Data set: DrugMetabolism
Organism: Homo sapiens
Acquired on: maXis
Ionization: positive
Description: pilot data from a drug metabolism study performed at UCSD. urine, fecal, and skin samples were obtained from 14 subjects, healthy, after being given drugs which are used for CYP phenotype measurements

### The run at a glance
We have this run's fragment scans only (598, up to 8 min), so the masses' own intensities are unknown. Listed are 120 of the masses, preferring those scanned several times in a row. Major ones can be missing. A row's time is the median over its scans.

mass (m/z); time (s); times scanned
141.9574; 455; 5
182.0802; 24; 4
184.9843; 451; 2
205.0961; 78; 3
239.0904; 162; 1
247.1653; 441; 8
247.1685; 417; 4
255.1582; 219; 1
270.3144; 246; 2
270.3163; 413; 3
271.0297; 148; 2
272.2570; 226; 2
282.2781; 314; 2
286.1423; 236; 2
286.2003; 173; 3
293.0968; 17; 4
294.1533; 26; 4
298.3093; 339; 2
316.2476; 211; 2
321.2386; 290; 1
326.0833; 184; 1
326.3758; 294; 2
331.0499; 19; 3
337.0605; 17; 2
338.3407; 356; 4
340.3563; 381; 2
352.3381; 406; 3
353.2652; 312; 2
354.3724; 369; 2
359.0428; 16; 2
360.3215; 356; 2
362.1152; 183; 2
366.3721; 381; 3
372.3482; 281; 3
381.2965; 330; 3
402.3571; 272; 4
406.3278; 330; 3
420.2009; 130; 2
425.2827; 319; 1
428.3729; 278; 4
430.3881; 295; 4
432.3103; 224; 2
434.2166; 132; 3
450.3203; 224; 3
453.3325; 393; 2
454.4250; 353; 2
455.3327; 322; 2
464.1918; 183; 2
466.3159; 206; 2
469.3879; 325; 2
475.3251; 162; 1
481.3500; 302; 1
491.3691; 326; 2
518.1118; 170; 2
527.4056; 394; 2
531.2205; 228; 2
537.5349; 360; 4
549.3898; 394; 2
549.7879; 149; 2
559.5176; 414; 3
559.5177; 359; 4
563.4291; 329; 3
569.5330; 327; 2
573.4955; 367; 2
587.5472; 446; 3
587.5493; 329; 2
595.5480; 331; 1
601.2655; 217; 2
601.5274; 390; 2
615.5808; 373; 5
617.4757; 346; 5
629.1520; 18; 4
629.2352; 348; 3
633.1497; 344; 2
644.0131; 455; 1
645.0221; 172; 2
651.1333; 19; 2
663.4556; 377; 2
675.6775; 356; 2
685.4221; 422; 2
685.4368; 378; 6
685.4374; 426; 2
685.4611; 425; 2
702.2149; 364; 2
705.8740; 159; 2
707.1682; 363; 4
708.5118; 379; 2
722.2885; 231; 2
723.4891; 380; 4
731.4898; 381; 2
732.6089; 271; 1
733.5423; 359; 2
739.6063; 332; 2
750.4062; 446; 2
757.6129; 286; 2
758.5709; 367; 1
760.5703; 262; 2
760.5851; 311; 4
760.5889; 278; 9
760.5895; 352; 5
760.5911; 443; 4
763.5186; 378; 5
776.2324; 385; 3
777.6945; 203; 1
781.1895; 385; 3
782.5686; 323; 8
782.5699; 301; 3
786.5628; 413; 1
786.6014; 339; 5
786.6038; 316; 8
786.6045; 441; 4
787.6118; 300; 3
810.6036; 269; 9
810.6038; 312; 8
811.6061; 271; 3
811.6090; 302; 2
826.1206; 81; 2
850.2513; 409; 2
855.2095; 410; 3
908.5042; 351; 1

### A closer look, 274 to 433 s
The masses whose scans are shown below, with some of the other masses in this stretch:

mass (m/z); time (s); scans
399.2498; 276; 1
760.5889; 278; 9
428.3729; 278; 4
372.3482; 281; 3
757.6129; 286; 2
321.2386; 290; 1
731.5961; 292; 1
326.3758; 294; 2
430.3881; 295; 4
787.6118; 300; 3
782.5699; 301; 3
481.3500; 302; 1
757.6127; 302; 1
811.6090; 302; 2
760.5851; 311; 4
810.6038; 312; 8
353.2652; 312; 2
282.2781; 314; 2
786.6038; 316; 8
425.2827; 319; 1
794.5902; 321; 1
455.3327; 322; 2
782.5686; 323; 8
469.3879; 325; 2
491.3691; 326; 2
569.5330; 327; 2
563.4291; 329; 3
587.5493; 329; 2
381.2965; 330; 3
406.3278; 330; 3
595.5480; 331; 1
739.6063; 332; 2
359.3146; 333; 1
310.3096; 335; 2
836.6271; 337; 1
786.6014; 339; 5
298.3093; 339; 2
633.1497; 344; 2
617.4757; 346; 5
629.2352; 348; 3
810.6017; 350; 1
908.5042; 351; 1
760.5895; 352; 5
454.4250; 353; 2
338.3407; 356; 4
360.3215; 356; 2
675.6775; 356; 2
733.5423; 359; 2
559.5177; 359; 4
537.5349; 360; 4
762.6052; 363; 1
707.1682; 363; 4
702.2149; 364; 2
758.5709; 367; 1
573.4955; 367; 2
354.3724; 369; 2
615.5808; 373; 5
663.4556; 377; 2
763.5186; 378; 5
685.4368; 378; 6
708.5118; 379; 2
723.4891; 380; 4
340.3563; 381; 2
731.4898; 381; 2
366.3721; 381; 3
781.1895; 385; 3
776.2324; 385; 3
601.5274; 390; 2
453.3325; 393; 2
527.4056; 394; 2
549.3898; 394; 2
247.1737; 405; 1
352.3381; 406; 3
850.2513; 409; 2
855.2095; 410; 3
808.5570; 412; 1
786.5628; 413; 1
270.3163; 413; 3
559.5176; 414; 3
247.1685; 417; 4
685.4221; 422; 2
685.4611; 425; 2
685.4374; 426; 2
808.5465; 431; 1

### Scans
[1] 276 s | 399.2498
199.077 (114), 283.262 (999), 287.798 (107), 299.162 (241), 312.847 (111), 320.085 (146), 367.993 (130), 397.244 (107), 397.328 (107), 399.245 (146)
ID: The ion is C18H40O7P+. A better scan would help confirm this. Some main peaks are unassigned, so the spectrum may be mixed.

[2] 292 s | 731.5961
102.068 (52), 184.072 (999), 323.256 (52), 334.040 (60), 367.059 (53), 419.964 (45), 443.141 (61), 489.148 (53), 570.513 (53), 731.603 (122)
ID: Tentatively the lipid SM 36:2;O2 (C41H81N2O6P, [M+H]+). What was isolated is the M+2 isotope of that ion.

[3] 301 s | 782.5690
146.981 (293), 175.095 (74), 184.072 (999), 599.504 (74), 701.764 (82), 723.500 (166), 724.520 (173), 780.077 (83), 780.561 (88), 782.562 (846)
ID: Tentatively the lipid PC 36:4 (C44H80NO8P, [M+H]+).
Peak formulas, by exact mass:
175.095: C8H15O4+
184.072: C5H15NO4P+
599.504: C39H67O4+
723.500: C41H72O8P+ (loss of C3H9N)
724.520: C41H75NO7P+ (loss of C3H6O)
782.562: C44H81NO8P+ precursor

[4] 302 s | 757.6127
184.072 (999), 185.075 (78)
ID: Ion C43H86N2O6P+, likely [M+H]+ of C43H85N2O6P; structure open. Likely class: Sphingolipids.
Peak formulas, by exact mass:
184.072: C5H15NO4P+

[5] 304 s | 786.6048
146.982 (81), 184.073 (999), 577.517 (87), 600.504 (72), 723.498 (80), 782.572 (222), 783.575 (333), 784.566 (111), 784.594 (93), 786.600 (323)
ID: The ion is C44H85NO8P+. A better scan would help confirm this.
Peak formulas, by exact mass:
577.517: C37H69O4+
600.504: C35H71NO4P+

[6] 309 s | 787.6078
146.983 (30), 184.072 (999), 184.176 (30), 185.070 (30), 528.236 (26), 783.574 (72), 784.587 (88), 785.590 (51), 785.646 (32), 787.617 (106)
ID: Tentative composition C44H85NO8P+. What was isolated is the M+1 isotope of that ion.

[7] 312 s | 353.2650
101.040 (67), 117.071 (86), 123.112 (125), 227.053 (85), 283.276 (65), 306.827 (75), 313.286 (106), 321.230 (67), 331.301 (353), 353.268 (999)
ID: The ion is C19H38NaO4+. Another ion of the same compound would help confirm this.

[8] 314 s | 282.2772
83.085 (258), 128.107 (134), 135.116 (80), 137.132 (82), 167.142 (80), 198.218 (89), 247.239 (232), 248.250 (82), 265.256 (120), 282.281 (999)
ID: Tentatively the lipid FA 18:1 amide (C18H35NO, [M+H]+).
Peak formulas, by exact mass:
83.085: C6H11+
128.107: C7H14NO+
135.116: C10H15+
137.132: C10H17+
167.142: C11H19O+
247.239: C18H31+ (loss of H2O + NH3)
282.281: C18H36NO+ precursor

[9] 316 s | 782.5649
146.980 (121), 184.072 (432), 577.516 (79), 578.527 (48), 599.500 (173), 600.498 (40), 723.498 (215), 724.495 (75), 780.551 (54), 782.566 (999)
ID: The ion is C42H82NNaO8P+.
Peak formulas, by exact mass:
146.980: C2H5NaO4P+
782.566: C42H82NNaO8P+ precursor

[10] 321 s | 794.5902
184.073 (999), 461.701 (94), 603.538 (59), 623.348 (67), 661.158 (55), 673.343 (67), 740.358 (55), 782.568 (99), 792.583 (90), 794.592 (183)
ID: Tentative composition C44H86KNO6P+. Another ion of the same compound would help confirm this.

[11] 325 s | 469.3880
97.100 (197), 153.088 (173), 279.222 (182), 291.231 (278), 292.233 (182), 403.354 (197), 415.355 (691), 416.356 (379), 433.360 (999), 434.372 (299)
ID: Tentative composition C28H53O5+. A better scan would help confirm this.

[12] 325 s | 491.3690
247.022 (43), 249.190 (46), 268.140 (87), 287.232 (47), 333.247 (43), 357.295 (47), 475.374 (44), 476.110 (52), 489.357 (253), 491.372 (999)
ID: Tentative composition C30H51O5+. A better scan would help confirm this.

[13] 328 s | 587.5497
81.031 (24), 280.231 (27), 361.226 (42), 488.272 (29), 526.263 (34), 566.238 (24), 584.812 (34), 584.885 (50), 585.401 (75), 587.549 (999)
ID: The ion is C36H72N2NaO2+. Another ion of the same compound would help confirm this.

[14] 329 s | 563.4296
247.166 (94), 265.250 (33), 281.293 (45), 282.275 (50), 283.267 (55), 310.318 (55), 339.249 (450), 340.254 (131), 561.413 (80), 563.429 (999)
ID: Ion C32H60NaO6+, likely [M+Na]+ of C32H60O6; structure open. A better scan would help confirm this.

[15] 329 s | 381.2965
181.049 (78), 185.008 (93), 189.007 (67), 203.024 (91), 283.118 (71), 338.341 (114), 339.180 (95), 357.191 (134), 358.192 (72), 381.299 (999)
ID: Tentative composition C21H42NaO4+. Another ion of the same compound would help confirm this.

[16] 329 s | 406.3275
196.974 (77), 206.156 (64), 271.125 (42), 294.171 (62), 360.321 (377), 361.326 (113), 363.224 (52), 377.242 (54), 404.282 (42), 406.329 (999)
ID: Tentative composition C25H44NO3+. A better scan would help confirm this.

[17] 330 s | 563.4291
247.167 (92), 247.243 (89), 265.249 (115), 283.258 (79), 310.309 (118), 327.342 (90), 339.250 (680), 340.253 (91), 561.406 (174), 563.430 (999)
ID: Ion C32H60NaO6+, likely [M+Na]+ of C32H60O6; structure open. A better scan would help confirm this.
Peak formulas, by exact mass:
247.243: C18H31+
563.430: C32H60NaO6+ precursor

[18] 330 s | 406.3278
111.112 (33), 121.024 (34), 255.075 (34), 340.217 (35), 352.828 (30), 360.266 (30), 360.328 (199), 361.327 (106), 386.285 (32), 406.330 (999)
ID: Tentative composition C25H44NO3+. A better scan would help confirm this.

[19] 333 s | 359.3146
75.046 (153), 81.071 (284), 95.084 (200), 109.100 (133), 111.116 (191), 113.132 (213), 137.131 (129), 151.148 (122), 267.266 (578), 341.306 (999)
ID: Likely the lipid MG 18:0 (C21H42O4, [M+H]+).
Peak formulas, by exact mass:
81.071: C6H9+
95.084: C7H11+
109.100: C8H13+
111.116: C8H15+
113.132: C8H17+
137.131: C10H17+
151.148: C11H19+
267.266: C18H35O+ (loss of C3H8O3)
341.306: C21H41O3+ (loss of H2O)

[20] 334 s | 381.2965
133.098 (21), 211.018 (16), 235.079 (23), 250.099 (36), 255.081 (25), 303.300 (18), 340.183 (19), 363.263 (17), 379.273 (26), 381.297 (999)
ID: Elutes with scan 19, and the two masses fit one molecule, C21H42O4, as [M+H]+ there and [M+Na]+ here. That would make the ion C21H42NaO4+.

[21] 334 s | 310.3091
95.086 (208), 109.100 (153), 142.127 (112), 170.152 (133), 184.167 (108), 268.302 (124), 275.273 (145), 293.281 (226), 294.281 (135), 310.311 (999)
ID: Ion C20H40NO+, likely [M+H]+ of C20H39NO; structure open.
Peak formulas, by exact mass:
95.086: C7H11+
109.100: C8H13+
170.152: C10H20NO+
184.167: C11H22NO+
275.273: C20H35+ (loss of H2O + NH3)
293.281: C20H37O+ (loss of NH3)
294.281: C19H36NO+ (loss of CH4)
310.311: C20H40NO+ precursor

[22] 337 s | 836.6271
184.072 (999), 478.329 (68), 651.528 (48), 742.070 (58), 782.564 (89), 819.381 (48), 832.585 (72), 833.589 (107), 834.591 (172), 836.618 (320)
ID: The ion is C47H92KNO6P+. Another ion of the same compound would help confirm this.

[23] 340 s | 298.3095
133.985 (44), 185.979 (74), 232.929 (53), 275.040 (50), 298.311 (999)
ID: Tentative composition C19H40NO+.

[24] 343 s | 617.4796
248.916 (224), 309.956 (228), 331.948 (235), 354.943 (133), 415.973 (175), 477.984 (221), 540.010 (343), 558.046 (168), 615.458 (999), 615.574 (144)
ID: Tentative composition C36H66NaO6+. A better scan would help confirm this. Some main peaks are unassigned, so the spectrum may be mixed.

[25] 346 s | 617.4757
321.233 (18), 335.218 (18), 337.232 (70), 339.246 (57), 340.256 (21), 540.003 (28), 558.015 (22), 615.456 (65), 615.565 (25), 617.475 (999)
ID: Tentative composition C36H66NaO6+. A better scan would help confirm this.

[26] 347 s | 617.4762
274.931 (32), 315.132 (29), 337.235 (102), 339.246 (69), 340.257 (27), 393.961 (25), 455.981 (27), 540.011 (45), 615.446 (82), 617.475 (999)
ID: Tentative composition C36H66NaO6+. A better scan would help confirm this.

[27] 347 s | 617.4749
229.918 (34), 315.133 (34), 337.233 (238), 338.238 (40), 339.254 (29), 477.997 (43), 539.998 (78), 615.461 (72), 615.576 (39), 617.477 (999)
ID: Tentative composition C36H66NaO6+. A better scan would help confirm this.

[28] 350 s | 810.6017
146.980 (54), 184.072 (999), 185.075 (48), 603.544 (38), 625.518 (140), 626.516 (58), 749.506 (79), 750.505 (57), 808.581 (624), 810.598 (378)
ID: Ion C46H85NO8P+, likely [M+H]+ of C46H84NO8P; structure open.
Peak formulas, by exact mass:
184.072: C5H15NO4P+
810.598: C46H85NO8P+ precursor

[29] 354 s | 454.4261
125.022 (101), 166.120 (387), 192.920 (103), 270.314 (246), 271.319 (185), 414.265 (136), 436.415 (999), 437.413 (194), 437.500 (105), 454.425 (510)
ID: Tentative composition C28H56NO3+.
Peak formulas, by exact mass:
166.120: C10H16NO+
270.314: C18H40N+
436.415: C28H54NO2+ (loss of H2O)
454.425: C28H56NO3+ precursor

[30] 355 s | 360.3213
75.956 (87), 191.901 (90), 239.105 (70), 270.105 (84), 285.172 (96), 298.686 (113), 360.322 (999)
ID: The ion is C22H43NNaO+. Another ion of the same compound would help confirm this.

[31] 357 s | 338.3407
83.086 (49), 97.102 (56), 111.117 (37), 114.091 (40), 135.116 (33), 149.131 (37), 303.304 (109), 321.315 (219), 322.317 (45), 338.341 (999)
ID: [M+H]+ of FA 22:1 amide, C22H43NO; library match, given at the level the spectrum supports.
Peak formulas, by exact mass:
83.086: C6H11+
97.102: C7H13+
111.117: C8H15+
114.091: C6H12NO+
135.116: C10H15+
149.131: C11H17+
303.304: C22H39+ (loss of H2O + NH3)
321.315: C22H41O+ (loss of NH3)
338.341: C22H44NO+ precursor

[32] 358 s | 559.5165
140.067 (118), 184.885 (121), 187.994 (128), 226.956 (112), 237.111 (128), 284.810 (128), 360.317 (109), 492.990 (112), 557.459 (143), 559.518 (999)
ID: Tentative composition C34H68N2NaO2+. Another ion of the same compound would help confirm this.

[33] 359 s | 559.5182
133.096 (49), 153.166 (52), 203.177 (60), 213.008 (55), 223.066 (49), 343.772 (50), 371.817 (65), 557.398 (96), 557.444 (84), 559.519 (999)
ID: Tentative composition C34H68N2NaO2+. Another ion of the same compound would help confirm this.

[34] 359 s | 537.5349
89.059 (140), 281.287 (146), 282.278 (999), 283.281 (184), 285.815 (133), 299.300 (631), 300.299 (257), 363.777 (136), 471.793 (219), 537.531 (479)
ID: Tentative composition C34H69N2O2+.

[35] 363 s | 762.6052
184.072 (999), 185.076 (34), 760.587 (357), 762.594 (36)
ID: [M+H]+ of PC 34:0, C42H84NO8P.
Peak formulas, by exact mass:
184.072: C5H15NO4P+

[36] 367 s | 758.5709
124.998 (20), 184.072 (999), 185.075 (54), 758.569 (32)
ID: Tentatively the lipid PC 34:2 (C42H80NO8P, [M+H]+).
Peak formulas, by exact mass:
184.072: C5H15NO4P+
758.569: C42H81NO8P+ precursor

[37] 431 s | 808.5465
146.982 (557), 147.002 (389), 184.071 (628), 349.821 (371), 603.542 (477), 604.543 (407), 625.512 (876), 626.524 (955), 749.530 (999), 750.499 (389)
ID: Tentative composition C45H79NO9P+.

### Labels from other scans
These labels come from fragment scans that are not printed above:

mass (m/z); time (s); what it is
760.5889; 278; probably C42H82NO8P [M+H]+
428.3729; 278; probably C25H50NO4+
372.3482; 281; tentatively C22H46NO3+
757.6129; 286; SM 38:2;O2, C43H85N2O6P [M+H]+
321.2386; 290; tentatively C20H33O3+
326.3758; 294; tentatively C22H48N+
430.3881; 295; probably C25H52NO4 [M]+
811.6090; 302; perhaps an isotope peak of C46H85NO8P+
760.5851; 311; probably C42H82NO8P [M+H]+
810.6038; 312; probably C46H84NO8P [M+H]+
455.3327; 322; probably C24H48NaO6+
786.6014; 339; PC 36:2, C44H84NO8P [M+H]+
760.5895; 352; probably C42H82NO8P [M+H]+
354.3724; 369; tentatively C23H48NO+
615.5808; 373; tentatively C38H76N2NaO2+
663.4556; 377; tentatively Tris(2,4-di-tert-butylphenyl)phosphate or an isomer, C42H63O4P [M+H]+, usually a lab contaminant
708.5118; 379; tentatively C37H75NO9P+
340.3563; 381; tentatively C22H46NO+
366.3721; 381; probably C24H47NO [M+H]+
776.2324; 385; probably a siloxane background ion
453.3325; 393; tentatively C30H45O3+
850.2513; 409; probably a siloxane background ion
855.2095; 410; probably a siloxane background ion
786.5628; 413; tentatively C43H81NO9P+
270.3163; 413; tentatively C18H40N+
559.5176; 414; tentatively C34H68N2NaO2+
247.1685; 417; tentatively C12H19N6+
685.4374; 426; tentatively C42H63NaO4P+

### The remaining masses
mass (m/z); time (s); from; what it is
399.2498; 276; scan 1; probably C18H40O7P+ (the spectrum may be mixed)
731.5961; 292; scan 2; perhaps an isotope peak of C41H82N2O6P+
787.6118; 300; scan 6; perhaps an isotope peak of C44H85NO8P+
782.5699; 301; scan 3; tentatively PC 36:4, C44H80NO8P [M+H]+
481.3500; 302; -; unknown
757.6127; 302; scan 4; probably C43H85N2O6P [M+H]+
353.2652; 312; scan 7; probably C19H38NaO4+
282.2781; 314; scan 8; tentatively FA 18:1 amide, C18H35NO [M+H]+, usually a lab contaminant
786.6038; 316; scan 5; probably C44H85NO8P+
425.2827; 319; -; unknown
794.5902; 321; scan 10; tentatively C44H86KNO6P+
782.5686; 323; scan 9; C42H82NNaO8P+
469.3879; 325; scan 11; tentatively C28H53O5+
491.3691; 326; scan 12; tentatively C30H51O5+
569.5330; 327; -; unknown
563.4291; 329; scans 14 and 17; probably C32H60O6 [M+Na]+
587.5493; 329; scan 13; probably C36H72N2NaO2+
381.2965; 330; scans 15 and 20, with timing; probably [M+Na]+ of the molecule that gives 359.3146 (likely MG 18:0)
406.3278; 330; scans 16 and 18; tentatively C25H44NO3+
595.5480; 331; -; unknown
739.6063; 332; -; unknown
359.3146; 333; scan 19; likely MG 18:0, C21H42O4 [M+H]+
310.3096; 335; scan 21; probably C20H39NO [M+H]+
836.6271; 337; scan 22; probably C47H92KNO6P+
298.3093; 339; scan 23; tentatively C19H40NO+
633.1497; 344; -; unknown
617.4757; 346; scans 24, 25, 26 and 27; tentatively C36H66NaO6+ (the spectrum may be mixed)
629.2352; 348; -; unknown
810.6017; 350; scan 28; probably C46H84NO8P [M+H]+
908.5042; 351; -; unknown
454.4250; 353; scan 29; tentatively C28H56NO3+
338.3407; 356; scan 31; putatively FA 22:1 amide, C22H43NO [M+H]+, usually a lab contaminant
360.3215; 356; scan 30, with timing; probably [M+Na]+ of the molecule that gives 338.3407 (putatively FA 22:1 amide), usually a lab contaminant
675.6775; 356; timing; probably [2M+H]+ of the molecule that gives 338.3407 (putatively FA 22:1 amide), usually a lab contaminant
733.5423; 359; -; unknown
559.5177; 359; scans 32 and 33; tentatively C34H68N2NaO2+
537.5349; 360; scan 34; tentatively C34H69N2O2+
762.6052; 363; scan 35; PC 34:0, C42H84NO8P [M+H]+
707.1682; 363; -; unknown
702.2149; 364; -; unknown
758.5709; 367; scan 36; tentatively PC 34:2, C42H80NO8P [M+H]+
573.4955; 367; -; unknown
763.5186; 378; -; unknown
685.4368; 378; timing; probably [M+Na]+ of the molecule that gives 663.4556 (tentatively Tris(2,4-di-tert-butylphenyl)phosphate or an isomer), usually a lab contaminant
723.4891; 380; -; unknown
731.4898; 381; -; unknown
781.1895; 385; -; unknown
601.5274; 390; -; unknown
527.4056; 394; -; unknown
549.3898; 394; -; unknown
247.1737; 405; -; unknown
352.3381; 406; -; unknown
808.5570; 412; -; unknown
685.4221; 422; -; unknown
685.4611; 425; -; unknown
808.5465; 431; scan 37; tentatively C45H79NO9P+

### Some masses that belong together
- At 333 s, 2 masses probably come from one molecule, likely MG 18:0 (C21H42O4): 359.3146 [M+H]+ and 381.2965 [M+Na]+.
- At 356 s, 3 masses probably come from one molecule, putatively FA 22:1 amide (C22H43NO), usually a lab contaminant: 338.3407 [M+H]+, 360.3215 [M+Na]+ and 675.6775 [2M+H]+.
- At 377 s, 2 masses probably come from one molecule, tentatively Tris(2,4-di-tert-butylphenyl)phosphate or an isomer (C42H63O4P), usually a lab contaminant: 663.4556 [M+H]+ and 685.4368 [M+Na]+.